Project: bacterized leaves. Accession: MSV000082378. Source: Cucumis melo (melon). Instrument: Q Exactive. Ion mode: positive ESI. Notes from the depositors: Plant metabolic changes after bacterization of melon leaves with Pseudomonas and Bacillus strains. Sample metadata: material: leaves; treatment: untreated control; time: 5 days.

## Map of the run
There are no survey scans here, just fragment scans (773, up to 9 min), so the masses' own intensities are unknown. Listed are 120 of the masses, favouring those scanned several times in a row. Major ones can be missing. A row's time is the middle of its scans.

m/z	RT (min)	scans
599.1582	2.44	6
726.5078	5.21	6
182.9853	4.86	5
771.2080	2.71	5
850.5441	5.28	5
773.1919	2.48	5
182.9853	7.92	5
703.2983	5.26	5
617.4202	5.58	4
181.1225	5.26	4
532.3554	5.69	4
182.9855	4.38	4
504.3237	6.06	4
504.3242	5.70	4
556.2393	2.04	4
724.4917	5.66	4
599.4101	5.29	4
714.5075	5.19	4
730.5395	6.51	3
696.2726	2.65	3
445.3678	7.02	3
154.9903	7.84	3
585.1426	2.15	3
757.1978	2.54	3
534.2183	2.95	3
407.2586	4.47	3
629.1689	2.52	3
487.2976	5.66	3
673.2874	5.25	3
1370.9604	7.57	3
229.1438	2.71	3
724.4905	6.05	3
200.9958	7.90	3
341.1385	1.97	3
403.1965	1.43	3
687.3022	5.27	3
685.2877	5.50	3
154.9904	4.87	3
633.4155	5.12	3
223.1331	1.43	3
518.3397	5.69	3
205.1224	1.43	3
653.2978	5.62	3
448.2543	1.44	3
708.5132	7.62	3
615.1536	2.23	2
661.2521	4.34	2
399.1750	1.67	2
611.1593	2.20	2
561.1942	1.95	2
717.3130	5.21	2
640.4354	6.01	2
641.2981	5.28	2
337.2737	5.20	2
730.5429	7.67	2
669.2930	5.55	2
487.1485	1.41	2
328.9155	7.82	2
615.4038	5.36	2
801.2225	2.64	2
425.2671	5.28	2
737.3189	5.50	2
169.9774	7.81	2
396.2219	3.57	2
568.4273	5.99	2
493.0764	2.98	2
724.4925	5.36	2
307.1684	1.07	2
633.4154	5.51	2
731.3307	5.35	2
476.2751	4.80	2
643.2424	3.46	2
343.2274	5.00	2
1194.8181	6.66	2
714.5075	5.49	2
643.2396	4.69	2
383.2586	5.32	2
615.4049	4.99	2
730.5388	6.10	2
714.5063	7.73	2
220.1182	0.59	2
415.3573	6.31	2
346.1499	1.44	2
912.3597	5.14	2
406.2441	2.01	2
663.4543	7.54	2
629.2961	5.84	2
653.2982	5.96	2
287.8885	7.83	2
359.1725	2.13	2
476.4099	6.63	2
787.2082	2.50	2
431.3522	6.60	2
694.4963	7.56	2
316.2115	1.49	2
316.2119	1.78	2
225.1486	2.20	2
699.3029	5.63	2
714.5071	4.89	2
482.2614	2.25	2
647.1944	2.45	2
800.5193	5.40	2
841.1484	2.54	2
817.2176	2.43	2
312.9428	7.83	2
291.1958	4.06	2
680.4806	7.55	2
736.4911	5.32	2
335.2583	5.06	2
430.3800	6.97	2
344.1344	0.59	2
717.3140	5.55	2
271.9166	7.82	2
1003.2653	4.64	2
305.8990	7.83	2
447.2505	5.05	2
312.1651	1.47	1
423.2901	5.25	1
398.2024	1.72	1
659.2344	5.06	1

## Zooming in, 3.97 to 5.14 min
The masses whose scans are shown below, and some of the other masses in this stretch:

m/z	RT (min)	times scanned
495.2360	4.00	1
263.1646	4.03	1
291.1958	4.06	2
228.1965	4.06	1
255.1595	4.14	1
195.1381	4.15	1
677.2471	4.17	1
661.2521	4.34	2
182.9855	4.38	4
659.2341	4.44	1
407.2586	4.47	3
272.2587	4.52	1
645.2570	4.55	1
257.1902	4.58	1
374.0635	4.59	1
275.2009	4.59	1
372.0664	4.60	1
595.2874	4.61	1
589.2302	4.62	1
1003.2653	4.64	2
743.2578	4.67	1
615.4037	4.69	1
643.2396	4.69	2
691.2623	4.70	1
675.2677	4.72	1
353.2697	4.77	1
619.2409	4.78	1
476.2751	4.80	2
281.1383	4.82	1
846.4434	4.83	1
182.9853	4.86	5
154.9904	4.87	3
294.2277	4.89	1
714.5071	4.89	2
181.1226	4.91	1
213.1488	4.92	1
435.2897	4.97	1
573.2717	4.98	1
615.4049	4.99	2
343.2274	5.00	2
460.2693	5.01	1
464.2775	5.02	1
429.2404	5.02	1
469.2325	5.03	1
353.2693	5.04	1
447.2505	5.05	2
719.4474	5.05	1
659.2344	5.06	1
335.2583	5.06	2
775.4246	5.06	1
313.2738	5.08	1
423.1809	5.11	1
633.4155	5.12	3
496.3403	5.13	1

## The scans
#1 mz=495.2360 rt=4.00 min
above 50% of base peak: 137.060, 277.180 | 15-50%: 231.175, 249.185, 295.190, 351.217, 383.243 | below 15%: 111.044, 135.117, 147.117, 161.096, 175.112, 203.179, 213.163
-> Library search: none. Candidate ion formulas, none certain: C22H40O10P+ 0.39; C27H36NaO7+ 0.11. Fragments with one fitting formula: 147.117 C11H15+, 135.117 C10H15+, 111.044 C6H7O2+.

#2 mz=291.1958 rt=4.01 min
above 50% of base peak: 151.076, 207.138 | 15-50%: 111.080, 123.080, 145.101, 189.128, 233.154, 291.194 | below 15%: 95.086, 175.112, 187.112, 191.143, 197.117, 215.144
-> Composition C18H27O3+; not identified further. Confidence 0.99.
Peak formulas, by exact mass: 95.086: C7H11+ | 111.080: C7H11O+ | 123.080: C8H11O+ | 145.101: C11H13+ | 151.076: C9H11O2+ | 175.112: C12H15O+ | 187.112: C13H15O+ | 189.128: C13H17O+ | 191.143: C13H19O+ | 197.117: C11H17O3+ (C7H10 lost) | 207.138: C13H19O2+ (C5H8O lost) | 215.144: C15H19O+ (C3H8O2 lost) | 233.154: C15H21O2+ (C3H6O lost) | 291.194: C18H27O3+ (precursor)

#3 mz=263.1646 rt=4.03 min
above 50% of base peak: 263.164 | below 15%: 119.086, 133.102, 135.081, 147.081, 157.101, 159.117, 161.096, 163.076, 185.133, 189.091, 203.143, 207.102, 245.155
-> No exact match. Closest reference: Terrecyclic Acid, C=C1C(=O)CC2C3CCC(C(=O)O)C12CC3(C)C ([M+H]+ 249.1485), shifted by +14.0157 (+CH2). Likely C16H22O3, observed as [M+H]+. Treat the relationship as a lead only.
Peak formulas, by exact mass: 119.086: C9H11+ | 133.102: C10H13+ | 147.081: C10H11O+ | 157.101: C12H13+ | 159.117: C12H15+ | 161.096: C11H13O+ | 185.133: C14H17+ (C2H6O3 lost) | 189.091: C12H13O2+ (C4H10O lost) | 203.143: C14H19O+ (C2H4O2 lost) | 207.102: C12H15O3+ (C4H8 lost) | 245.155: C16H21O2+ (H2O lost) | 263.164: C16H23O3+ (precursor)

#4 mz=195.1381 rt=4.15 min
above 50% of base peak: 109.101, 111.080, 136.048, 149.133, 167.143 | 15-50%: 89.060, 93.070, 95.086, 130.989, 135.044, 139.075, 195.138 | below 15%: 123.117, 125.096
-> Composition C12H19O2+; not identified further. Confidence 1.00.
Peak formulas, by exact mass: 93.070: C7H9+ | 95.086: C7H11+ | 109.101: C8H13+ (C4H6O2 lost) | 111.080: C7H11O+ (C5H8O lost) | 123.117: C9H15+ (C3H4O2 lost) | 125.096: C8H13O+ (C4H6O lost) | 139.075: C8H11O2+ (C4H8 lost) | 149.133: C11H17+ (CH2O2 lost) | 167.143: C11H19O+ (CO lost) | 195.138: C12H19O2+ (precursor)

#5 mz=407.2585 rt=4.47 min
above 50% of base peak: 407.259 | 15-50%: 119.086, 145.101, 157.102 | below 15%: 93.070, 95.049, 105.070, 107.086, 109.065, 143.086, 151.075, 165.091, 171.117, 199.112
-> Ion formula probably C27H35O3+. Confidence 0.84.
Peak formulas, by exact mass: 93.070: C7H9+ | 95.049: C6H7O+ | 105.070: C8H9+ | 107.086: C8H11+ | 109.065: C7H9O+ | 119.086: C9H11+ | 143.086: C11H11+ | 145.101: C11H13+ | 151.075: C9H11O2+ | 157.102: C12H13+ | 165.091: C10H13O2+ | 171.117: C13H15+ | 199.112: C14H15O+ | 407.259: C27H35O3+ (precursor)

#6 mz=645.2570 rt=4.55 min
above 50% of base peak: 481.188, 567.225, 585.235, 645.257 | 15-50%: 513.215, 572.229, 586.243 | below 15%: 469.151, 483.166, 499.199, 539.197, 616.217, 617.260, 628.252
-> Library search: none. Candidate ion formulas, none certain: C34H37N4O9+ 0.24. Losses from the precursor: C2H4O2 to 585.235, C5H8O4 to 513.215, C6H10O4 to 499.199.

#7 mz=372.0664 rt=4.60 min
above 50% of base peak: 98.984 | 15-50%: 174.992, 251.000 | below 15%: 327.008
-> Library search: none. Candidate ion formulas, none certain: C9H20NNaO11P+ 0.23.

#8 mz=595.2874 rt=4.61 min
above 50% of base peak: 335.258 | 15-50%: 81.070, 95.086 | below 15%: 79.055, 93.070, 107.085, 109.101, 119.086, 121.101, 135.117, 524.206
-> Likely the lipid LPI 18:3 (C27H47O12P, [M+H]+). Confidence 0.72.
Peak formulas, by exact mass: 79.055: C6H7+ | 81.070: C6H9+ | 93.070: C7H9+ | 95.086: C7H11+ | 107.085: C8H11+ | 109.101: C8H13+ | 119.086: C9H11+ | 121.101: C9H13+ | 135.117: C10H15+ | 335.258: C21H35O3+

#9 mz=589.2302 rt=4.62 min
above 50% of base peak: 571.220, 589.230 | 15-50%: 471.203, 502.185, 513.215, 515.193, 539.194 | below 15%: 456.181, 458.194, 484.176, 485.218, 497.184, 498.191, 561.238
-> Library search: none. Candidate ion formulas, none certain: C34H34N2NaO6+ 0.19; C31H33N4O8+ 0.13. Losses from the precursor: H2O to 571.220.

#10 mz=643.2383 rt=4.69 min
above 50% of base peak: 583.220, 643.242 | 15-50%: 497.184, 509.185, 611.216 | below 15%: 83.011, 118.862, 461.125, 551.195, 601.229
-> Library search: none. Candidate ion formulas, none certain: C28H44NaO13S+ 0.30. Losses from the precursor: C2H2O to 601.229.

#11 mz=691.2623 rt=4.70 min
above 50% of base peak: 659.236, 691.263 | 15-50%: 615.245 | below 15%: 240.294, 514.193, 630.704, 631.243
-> Ion formula probably C37H35F3N6NaO3+. Confidence 0.61.
Peak formulas, by exact mass: 659.236: C36H31F3N6NaO2+ (CH4O lost) | 691.263: C37H35F3N6NaO3+ (precursor)
Ranked candidates for C37H35F3N6O3 [M+Na]+: COc1ccc(C(=O)N2CCN(C)CC2)cc1Nc1ncc2cc(-c3cc(NC(=O)c4cccc(C(F)(F)F)c4)ccc3C)cc(C)c2n1 (0.12) | something else (0.88)

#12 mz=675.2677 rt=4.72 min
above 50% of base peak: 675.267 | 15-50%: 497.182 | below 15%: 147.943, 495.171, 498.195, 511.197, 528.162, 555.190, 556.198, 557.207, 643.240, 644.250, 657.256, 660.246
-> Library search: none. Candidate ion formulas, none certain: C38H40N2NaO8+ 0.90; C34H44ClN2O10+ 0.08. Top candidate: [M+Na]+ of C38H40N2O8. Under C38H40N2NaO8+: assigned product ions: 657.256 C38H38N2NaO7+, 643.240 C37H36N2NaO7+, 556.198 C32H30NO8+, 528.162 C28H27NNaO8+. Losses from the precursor: H2O to 657.256, CH4O to 643.240.

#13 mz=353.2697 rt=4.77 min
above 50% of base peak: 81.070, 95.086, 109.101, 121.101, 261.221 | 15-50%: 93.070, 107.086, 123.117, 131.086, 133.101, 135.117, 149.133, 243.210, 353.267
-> Composition C21H37O4+; not identified further. Confidence 1.00. Likely class: Fatty Acyls.
Peak formulas, by exact mass: 81.070: C6H9+ | 93.070: C7H9+ | 95.086: C7H11+ | 107.086: C8H11+ | 109.101: C8H13+ | 121.101: C9H13+ | 123.117: C9H15+ | 131.086: C10H11+ | 133.101: C10H13+ | 135.117: C10H15+ | 149.133: C11H17+ | 243.210: C18H27+ | 261.221: C18H29O+ (C3H8O3 lost) | 353.267: C21H37O4+ (precursor)

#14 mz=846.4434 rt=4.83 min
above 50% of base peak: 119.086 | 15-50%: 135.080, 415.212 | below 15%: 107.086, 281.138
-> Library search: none. No confident formula. Fragments with one fitting formula: 135.080 C9H11O+, 119.086 C9H11+, 107.086 C8H11+.

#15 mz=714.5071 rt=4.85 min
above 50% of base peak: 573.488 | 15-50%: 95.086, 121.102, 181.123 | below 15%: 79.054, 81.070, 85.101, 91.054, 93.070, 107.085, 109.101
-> Fragments are those of a phosphatidylethanolamine. Mass fits PE 34:3, C39H72NO8P, as [M+H]+.
Peak formulas, by exact mass: 79.054: C6H7+ | 81.070: C6H9+ | 85.101: C6H13+ | 91.054: C7H7+ | 93.070: C7H9+ | 95.086: C7H11+ | 107.085: C8H11+ | 109.101: C8H13+ | 121.102: C9H13+ | 181.123: C11H17O2+ | 573.488: C37H65O4+

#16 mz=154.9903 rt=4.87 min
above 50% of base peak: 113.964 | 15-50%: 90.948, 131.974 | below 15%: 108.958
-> Reads as inorganic or metal-containing ion. Confidence 0.80.

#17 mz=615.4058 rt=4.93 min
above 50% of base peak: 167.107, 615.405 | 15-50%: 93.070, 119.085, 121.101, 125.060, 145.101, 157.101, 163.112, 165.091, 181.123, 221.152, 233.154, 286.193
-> Ion formula probably C40H55O5+. Confidence 0.68.
Peak formulas, by exact mass: 93.070: C7H9+ | 119.085: C9H11+ | 121.101: C9H13+ | 125.060: C7H9O2+ | 145.101: C11H13+ | 157.101: C12H13+ | 163.112: C11H15O+ | 165.091: C10H13O2+ | 167.107: C10H15O2+ | 181.123: C11H17O2+ | 233.154: C15H21O2+ | 286.193: C19H26O2+• | 615.405: C40H55O5+ (precursor)

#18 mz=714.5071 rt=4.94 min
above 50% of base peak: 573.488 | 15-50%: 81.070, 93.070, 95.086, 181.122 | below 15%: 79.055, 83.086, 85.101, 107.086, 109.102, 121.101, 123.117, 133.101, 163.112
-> Fragments are those of a phosphatidylethanolamine. Mass fits PE 34:3, C39H72NO8P, as [M+H]+.
Peak formulas, by exact mass: 79.055: C6H7+ | 81.070: C6H9+ | 83.086: C6H11+ | 85.101: C6H13+ | 93.070: C7H9+ | 95.086: C7H11+ | 107.086: C8H11+ | 109.102: C8H13+ | 121.101: C9H13+ | 123.117: C9H15+ | 133.101: C10H13+ | 163.112: C11H15O+ | 181.122: C11H17O2+ | 573.488: C37H65O4+

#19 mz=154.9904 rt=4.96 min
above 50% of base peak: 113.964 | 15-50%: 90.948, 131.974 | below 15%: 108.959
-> Reads as inorganic or metal-containing ion. Confidence 0.80.

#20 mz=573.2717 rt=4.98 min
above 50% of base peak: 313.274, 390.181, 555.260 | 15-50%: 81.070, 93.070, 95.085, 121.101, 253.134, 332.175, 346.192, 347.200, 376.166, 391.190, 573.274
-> Likely formula C32H36N4O6 ([M+H]+, ion C32H37N4O6+). Confidence 0.73.
Peak formulas, by exact mass: 81.070: C6H9+ | 93.070: C7H9+ | 95.085: C7H11+ | 121.101: C9H13+ | 253.134: C16H17N2O+ | 332.175: C21H22N3O+ | 346.192: C22H24N3O+ | 347.200: C24H27O2+ | 376.166: C22H22N3O3+ | 390.181: C23H24N3O3+ | 391.190: C25H27O4+ | 555.260: C32H35N4O5+ (H2O lost) | 573.274: C32H37N4O6+ (precursor)

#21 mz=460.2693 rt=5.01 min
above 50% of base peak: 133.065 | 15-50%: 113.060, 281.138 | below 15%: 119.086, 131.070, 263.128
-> Ion formula probably C26H38NO6+. Confidence 0.84.
Peak formulas, by exact mass: 113.060: C6H9O2+ | 119.086: C9H11+ | 131.070: C6H11O3+ | 133.065: C9H9O+ | 263.128: C15H19O4+ | 281.138: C15H21O5+

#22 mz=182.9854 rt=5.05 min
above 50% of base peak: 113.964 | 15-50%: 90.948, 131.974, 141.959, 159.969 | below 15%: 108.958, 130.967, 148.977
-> Likely iron adduct ion: FeC5H7N2O2+. Confidence 0.91.

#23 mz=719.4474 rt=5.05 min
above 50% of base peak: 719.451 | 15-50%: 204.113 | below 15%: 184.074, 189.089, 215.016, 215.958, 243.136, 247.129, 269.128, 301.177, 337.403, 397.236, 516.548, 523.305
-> Ion formula probably C42H64NaO8+. Confidence 0.52.
Peak formulas, by exact mass: 189.089: C10H14NaO2+ | 215.016: C6H8NaO7+ | 243.136: C14H20NaO2+ | 301.177: C17H26NaO3+ | 719.451: C42H64NaO8+ (precursor)

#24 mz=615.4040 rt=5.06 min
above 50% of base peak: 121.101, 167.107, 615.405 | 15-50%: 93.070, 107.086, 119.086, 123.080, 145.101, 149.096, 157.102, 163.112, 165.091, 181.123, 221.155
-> Ion formula probably C40H55O5+. Confidence 0.68.
Peak formulas, by exact mass: 93.070: C7H9+ | 107.086: C8H11+ | 119.086: C9H11+ | 121.101: C9H13+ | 123.080: C8H11O+ | 145.101: C11H13+ | 149.096: C10H13O+ | 157.102: C12H13+ | 163.112: C11H15O+ | 165.091: C10H13O2+ | 167.107: C10H15O2+ | 181.123: C11H17O2+ | 221.155: C14H21O2+ | 615.405: C40H55O5+ (precursor)

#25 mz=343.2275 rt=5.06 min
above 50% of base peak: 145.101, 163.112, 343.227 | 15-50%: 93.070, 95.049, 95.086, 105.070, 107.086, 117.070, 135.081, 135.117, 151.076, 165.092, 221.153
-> Composition C22H31O3+; not identified further. Confidence 1.00.
Peak formulas, by exact mass: 93.070: C7H9+ | 95.049: C6H7O+ | 95.086: C7H11+ | 105.070: C8H9+ | 107.086: C8H11+ | 117.070: C9H9+ | 135.081: C9H11O+ | 135.117: C10H15+ | 145.101: C11H13+ | 151.076: C9H11O2+ | 163.112: C11H15O+ | 165.092: C10H13O2+ | 221.153: C14H21O2+ | 343.227: C22H31O3+ (precursor)

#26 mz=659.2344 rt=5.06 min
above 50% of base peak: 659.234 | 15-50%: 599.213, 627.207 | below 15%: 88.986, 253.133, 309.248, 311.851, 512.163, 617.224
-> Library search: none. No confident formula. Losses from the precursor: CH4O to 627.207, C2H2O to 617.224, C2H4O2 to 599.213.

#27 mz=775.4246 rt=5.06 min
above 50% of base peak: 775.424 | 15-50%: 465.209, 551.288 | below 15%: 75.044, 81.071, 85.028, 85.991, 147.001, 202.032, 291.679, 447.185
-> Ion formula probably C40H64NaO13+. Confidence 0.51.
Peak formulas, by exact mass: 75.044: C3H7O2+ | 81.071: C6H9+ | 85.028: C4H5O2+ | 465.209: C22H34NaO9+ | 551.288: C29H43O10+ | 775.424: C40H64NaO13+ (precursor)

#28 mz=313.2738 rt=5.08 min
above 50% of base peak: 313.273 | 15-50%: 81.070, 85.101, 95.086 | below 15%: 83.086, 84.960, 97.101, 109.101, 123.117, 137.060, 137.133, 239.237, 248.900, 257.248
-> Likely the lipid MG 16:0 (C19H38O4, [M+H-H2O]+). Confidence 0.82.
Peak formulas, by exact mass: 81.070: C6H9+ | 83.086: C6H11+ | 85.101: C6H13+ | 95.086: C7H11+ | 97.101: C7H13+ | 109.101: C8H13+ | 123.117: C9H15+ | 137.133: C10H17+ | 239.237: C16H31O+ (C3H6O2 lost) | 257.248: C16H33O2+ (C3H4O lost) | 313.273: C19H37O3+ (precursor)

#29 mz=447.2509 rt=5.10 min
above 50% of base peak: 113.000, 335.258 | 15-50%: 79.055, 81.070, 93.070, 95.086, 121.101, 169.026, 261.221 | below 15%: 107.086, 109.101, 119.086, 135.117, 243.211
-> Likely formula C22H39O7P ([M+H]+, ion C22H40O7P+). Confidence 0.98. Likely class: Glycerophospholipids.
Peak formulas, by exact mass: 79.055: C6H7+ | 81.070: C6H9+ | 93.070: C7H9+ | 95.086: C7H11+ | 107.086: C8H11+ | 109.101: C8H13+ | 113.000: CH6O4P+ | 119.086: C9H11+ | 121.101: C9H13+ | 135.117: C10H15+ | 169.026: C4H10O5P+ | 243.211: C18H27+ | 261.221: C18H29O+ | 335.258: C21H35O3+
Ranked candidates for C22H39O7P [M+H]+: CCC=CCC=CCC=CCCCCCCCC(=O)OCC(O)COP(=O)(O)OC (in silico) (0.11) | CCC=CCC=CCC=CCCCCCCCC(=O)OC(CO)COP(=O)(O)OC (in silico) (0.04) | something else (0.85)

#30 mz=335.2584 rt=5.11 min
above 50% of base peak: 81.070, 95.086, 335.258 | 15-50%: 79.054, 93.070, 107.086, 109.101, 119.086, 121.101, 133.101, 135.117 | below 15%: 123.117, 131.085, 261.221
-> Composition C21H35O3+; not identified further. Confidence 1.00.
Peak formulas, by exact mass: 79.054: C6H7+ | 81.070: C6H9+ | 93.070: C7H9+ | 95.086: C7H11+ | 107.086: C8H11+ | 109.101: C8H13+ | 119.086: C9H11+ | 121.101: C9H13+ | 123.117: C9H15+ | 131.085: C10H11+ | 133.101: C10H13+ | 135.117: C10H15+ | 261.221: C18H29O+ (C3H6O2 lost) | 335.258: C21H35O3+ (precursor)

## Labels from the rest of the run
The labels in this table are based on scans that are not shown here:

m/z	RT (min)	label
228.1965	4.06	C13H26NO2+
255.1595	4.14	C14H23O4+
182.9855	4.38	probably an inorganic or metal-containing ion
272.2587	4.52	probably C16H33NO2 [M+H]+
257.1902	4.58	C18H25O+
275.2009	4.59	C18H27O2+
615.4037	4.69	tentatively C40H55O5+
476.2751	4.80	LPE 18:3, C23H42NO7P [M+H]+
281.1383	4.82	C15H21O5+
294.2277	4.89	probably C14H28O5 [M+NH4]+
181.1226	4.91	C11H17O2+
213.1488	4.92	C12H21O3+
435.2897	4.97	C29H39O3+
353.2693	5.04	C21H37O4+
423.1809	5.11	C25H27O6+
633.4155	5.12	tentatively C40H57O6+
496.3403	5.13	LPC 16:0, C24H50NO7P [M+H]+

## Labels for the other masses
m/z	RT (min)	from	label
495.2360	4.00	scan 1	not assigned
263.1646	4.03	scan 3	probably C16H22O3 [M+H]+
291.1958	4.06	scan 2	C18H27O3+
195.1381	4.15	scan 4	C12H19O2+
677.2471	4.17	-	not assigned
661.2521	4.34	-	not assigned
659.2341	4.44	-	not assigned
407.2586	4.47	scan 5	tentatively C27H35O3+
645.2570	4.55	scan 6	not assigned
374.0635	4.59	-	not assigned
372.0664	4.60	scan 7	not assigned
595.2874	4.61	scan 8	likely LPI 18:3, C27H47O12P [M+H]+
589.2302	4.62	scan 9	not assigned
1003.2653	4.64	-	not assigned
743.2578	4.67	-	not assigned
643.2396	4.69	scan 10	not assigned
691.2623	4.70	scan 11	tentatively C37H35F3N6NaO3+
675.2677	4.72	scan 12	not assigned
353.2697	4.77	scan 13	C21H37O4+
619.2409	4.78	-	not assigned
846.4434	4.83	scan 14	not assigned
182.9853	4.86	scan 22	probably an iron adduct ion
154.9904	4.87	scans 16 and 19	probably an inorganic or metal-containing ion
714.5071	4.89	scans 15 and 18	PE 34:3, C39H72NO8P [M+H]+
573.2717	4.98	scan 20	probably C32H36N4O6 [M+H]+
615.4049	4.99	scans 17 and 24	tentatively C40H55O5+
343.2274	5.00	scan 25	C22H31O3+
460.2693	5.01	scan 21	tentatively C26H38NO6+
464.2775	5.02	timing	probably [M+NH4]+ of the molecule that gives 447.2505 (C22H39O7P)
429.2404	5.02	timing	probably [M+H-H2O]+ of the molecule that gives 447.2505 (C22H39O7P)
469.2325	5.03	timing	probably [M+Na]+ of the molecule that gives 447.2505 (C22H39O7P)
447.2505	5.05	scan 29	probably C22H39O7P [M+H]+
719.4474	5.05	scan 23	tentatively C42H64NaO8+
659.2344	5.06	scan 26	not assigned
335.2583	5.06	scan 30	C21H35O3+
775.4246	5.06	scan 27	tentatively C40H64NaO13+
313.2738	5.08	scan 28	likely MG 16:0, C19H38O4 [M+H-H2O]+

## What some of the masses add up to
- At 5.05 min, 4 masses probably come from one molecule, C22H39O7P: 447.2505 [M+H]+, 469.2325 [M+Na]+, 464.2775 [M+NH4]+ and 429.2404 [M+H-H2O]+.